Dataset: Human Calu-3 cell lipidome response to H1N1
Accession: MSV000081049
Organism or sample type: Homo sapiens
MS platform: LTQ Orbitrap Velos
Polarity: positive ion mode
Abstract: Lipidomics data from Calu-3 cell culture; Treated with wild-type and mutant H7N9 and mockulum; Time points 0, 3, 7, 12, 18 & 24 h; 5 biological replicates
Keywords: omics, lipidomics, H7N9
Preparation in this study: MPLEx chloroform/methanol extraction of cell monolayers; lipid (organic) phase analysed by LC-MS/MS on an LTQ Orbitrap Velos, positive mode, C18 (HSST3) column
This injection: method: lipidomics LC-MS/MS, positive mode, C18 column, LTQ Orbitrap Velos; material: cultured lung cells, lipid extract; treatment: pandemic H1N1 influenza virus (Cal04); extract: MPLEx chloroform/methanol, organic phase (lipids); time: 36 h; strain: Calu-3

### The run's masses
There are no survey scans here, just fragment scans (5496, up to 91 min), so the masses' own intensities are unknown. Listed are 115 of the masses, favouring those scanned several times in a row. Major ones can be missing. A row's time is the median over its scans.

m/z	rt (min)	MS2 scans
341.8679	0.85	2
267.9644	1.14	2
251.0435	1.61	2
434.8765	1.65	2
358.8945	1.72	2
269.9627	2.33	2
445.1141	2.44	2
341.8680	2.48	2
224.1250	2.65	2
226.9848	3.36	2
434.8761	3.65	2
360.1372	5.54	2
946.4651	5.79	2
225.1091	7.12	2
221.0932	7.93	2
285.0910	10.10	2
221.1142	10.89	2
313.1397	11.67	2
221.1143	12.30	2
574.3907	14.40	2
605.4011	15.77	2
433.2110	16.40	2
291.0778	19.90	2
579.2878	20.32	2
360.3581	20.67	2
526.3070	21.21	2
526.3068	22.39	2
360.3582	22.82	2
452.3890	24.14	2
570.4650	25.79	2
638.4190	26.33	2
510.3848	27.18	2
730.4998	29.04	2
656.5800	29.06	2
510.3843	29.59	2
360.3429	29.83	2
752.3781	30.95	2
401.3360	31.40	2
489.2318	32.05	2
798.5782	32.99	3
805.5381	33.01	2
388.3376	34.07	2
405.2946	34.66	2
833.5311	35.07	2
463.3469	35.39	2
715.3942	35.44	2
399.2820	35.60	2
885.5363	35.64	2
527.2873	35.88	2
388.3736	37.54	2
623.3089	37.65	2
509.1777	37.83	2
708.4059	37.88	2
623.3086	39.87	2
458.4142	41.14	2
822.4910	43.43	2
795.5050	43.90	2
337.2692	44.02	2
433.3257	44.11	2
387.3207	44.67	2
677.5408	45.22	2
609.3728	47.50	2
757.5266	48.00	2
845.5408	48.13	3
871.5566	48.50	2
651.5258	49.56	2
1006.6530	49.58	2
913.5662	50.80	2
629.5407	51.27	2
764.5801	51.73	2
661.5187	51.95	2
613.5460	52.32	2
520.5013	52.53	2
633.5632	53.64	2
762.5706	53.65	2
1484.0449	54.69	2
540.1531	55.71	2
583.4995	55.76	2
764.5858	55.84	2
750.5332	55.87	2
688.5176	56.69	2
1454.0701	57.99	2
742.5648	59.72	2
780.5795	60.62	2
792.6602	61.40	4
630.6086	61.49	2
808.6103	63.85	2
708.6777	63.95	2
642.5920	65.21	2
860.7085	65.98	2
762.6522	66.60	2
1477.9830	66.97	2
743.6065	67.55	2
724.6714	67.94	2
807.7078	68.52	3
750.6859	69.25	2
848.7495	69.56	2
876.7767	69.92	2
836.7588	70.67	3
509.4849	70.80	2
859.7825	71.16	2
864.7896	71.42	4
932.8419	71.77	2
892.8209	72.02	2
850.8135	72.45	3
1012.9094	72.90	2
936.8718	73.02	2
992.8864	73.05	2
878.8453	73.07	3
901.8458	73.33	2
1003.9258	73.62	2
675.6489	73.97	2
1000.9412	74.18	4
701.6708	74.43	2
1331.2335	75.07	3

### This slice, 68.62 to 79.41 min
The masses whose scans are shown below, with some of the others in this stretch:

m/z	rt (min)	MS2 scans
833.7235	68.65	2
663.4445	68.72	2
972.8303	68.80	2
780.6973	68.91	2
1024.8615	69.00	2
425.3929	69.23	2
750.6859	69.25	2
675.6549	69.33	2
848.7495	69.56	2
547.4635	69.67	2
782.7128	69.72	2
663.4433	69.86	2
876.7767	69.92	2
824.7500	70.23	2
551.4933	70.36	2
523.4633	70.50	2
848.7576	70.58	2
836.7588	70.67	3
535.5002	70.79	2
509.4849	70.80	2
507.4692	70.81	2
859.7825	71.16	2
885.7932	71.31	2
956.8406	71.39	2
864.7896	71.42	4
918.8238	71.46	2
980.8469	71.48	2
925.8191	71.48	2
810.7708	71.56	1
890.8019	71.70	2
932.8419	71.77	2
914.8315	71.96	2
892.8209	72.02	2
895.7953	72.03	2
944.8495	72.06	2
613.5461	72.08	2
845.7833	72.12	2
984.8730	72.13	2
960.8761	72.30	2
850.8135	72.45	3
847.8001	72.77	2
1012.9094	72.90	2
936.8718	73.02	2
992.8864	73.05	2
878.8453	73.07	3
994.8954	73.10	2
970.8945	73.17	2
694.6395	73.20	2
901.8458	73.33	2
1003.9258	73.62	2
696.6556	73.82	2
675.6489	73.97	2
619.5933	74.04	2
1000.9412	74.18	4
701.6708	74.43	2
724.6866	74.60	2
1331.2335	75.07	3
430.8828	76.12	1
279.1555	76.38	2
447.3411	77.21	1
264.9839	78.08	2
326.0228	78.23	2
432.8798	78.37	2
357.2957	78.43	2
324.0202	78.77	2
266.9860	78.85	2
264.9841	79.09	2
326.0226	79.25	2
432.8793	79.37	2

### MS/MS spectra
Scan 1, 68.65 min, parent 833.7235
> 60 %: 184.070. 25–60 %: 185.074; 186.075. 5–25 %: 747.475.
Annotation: Best ion formula, uncertain: C46H98N4O6P+. This ion alone may not settle the call.

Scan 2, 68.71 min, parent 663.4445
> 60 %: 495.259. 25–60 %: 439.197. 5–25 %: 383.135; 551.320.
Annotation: Formula candidates: C38H63O9+ 0.18.

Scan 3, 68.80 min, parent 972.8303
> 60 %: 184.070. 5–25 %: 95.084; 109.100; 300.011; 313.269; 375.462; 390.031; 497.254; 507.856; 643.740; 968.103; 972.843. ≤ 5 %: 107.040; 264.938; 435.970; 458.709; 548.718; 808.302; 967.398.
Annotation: Best ion formula, uncertain: C57H115NO8P+. This scan alone may not settle the call.

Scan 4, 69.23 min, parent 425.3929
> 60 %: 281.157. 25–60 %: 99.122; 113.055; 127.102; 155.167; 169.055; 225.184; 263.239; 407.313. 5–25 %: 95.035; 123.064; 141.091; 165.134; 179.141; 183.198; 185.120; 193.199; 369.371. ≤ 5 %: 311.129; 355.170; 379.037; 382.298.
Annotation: Low-mass fragments fit 141.091 C8H13O2+, 95.035 C3H3N4+.

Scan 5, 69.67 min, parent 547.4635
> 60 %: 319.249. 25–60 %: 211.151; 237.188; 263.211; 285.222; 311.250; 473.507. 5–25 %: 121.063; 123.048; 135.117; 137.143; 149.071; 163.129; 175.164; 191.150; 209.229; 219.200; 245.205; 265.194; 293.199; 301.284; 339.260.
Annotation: Low-mass fragments fit 135.117 C10H15+.

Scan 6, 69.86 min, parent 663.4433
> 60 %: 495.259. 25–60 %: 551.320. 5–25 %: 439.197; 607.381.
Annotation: Formula candidates: C38H63O9+ 0.10. Precursor loses C4H8 to 607.381.

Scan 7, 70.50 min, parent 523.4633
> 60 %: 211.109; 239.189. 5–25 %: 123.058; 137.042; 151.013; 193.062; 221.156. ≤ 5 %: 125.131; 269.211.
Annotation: Best ion formula, uncertain: C33H61O4+. The selected precursor is its M+2 isotope peak.

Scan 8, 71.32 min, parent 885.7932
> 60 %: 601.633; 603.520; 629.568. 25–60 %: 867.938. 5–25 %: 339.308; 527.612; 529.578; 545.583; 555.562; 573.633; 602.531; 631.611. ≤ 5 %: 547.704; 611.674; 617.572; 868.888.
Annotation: Best ion formula, uncertain: C57H105O6+.

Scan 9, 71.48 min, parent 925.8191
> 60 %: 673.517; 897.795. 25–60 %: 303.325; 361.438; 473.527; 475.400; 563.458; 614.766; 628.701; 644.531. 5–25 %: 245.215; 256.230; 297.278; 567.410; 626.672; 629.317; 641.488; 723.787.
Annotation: Best ion formula, uncertain: C60H109O6+. This scan alone may not settle the call.

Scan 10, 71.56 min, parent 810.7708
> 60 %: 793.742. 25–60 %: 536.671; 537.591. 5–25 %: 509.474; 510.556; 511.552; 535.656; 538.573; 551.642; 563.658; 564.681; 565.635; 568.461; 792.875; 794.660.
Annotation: Best ion formula, uncertain: C54H100NO3+.

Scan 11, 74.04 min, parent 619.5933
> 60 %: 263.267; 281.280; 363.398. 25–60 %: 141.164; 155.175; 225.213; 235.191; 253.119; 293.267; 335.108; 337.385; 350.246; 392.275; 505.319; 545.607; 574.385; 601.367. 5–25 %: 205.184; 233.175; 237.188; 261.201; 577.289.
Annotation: Low-mass fragments fit 141.164 C10H21+.

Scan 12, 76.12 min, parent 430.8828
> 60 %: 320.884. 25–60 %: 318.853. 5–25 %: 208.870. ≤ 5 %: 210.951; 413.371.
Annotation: Likely inorganic or metal-containing ion. This scan alone may not settle the call.

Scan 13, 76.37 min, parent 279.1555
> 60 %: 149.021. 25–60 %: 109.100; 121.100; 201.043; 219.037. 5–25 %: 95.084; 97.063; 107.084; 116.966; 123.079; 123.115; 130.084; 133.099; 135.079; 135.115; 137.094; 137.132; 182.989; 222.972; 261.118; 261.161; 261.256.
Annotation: Low-mass fragments fit 137.132 C10H17+.

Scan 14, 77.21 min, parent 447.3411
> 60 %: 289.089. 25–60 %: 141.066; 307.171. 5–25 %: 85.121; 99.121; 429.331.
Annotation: Precursor loses H2O to 429.331. Low-mass fragments fit 141.066 C6H9N2O2+.

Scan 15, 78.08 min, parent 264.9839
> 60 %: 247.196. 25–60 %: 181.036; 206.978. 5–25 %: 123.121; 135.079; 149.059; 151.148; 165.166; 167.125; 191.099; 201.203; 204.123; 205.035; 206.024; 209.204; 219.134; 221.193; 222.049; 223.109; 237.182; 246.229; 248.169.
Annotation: Likely inorganic or metal-containing ion. This scan alone may not settle the call.

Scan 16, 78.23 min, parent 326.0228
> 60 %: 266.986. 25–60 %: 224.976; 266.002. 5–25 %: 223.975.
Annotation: Likely inorganic or metal-containing ion.

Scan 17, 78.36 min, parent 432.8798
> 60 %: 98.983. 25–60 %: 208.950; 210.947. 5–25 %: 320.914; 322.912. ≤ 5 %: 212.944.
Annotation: Likely inorganic or metal-containing ion.

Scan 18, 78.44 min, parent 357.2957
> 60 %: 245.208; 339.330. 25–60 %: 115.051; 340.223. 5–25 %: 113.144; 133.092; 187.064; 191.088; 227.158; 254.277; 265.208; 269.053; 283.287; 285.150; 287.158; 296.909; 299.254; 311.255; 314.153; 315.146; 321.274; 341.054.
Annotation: Precursor loses 2 H2O to 321.274, C2H6O to 311.255.

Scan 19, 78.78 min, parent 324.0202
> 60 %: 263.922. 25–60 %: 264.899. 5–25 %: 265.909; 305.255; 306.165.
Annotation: Likely inorganic or metal-containing ion. This scan alone may not settle the call.

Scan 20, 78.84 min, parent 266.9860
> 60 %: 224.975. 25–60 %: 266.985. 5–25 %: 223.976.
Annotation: Likely inorganic or metal-containing ion.

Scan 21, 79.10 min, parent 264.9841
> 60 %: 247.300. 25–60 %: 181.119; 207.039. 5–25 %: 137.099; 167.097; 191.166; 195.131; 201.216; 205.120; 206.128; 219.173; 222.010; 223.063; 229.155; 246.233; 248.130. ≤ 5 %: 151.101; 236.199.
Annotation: Likely inorganic or metal-containing ion. This scan alone may not settle the call.

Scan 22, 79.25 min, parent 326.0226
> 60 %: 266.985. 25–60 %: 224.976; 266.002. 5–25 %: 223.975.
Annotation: Likely inorganic or metal-containing ion.

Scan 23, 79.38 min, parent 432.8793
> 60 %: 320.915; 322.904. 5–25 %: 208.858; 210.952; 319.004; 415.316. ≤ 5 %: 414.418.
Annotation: Likely inorganic or metal-containing ion. This scan alone may not settle the call.

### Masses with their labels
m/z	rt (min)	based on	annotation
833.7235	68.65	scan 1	tentatively C46H98N4O6P+
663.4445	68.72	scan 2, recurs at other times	not assigned (perhaps background, or a peak's tail)
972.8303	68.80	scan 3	tentatively C57H115NO8P+
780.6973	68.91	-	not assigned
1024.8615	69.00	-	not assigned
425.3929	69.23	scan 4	not assigned
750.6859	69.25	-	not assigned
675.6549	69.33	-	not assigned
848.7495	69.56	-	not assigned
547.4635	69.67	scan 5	not assigned
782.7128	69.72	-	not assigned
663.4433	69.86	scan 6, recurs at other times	not assigned (perhaps background, or a peak's tail)
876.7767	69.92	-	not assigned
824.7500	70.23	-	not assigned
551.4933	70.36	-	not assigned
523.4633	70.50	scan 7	perhaps an isotope peak of C33H61O4+
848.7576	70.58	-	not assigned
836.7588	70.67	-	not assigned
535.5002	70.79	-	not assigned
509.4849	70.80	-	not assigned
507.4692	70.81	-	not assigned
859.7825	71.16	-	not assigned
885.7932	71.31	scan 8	tentatively C57H105O6+
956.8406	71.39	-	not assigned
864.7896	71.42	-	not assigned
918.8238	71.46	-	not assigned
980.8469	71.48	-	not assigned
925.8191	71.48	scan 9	tentatively C60H109O6+
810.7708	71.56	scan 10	tentatively C54H100NO3+
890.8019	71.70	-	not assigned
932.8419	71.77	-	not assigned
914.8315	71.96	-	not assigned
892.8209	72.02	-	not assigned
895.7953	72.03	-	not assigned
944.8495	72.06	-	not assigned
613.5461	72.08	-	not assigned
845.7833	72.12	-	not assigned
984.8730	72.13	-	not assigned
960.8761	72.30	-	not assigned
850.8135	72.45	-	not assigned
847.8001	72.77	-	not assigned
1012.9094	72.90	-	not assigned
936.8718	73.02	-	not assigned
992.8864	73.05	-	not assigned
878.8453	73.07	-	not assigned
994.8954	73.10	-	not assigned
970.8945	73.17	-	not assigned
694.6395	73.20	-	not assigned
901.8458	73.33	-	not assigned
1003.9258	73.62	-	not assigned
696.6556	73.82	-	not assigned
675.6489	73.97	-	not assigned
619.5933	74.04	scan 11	not assigned
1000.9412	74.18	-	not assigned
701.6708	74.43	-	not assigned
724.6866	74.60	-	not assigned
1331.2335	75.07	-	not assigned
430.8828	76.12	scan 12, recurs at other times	probably an inorganic or metal-containing ion (perhaps background, or a peak's tail)
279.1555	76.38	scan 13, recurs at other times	not assigned (perhaps background, or a peak's tail)
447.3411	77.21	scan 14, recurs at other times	not assigned (perhaps background, or a peak's tail)
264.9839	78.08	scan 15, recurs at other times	probably an inorganic or metal-containing ion (perhaps background, or a peak's tail)
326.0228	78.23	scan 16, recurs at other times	probably an inorganic or metal-containing ion (perhaps background, or a peak's tail)
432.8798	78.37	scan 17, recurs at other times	probably an inorganic or metal-containing ion (perhaps background, or a peak's tail)
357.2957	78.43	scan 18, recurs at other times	not assigned (perhaps background, or a peak's tail)
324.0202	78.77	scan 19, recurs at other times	probably an inorganic or metal-containing ion (perhaps background, or a peak's tail)
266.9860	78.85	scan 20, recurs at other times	probably an inorganic or metal-containing ion (perhaps background, or a peak's tail)
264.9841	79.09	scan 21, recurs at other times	probably an inorganic or metal-containing ion (perhaps background, or a peak's tail)
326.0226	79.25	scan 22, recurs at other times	probably an inorganic or metal-containing ion (perhaps background, or a peak's tail)
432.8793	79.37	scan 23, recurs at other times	probably an inorganic or metal-containing ion (perhaps background, or a peak's tail)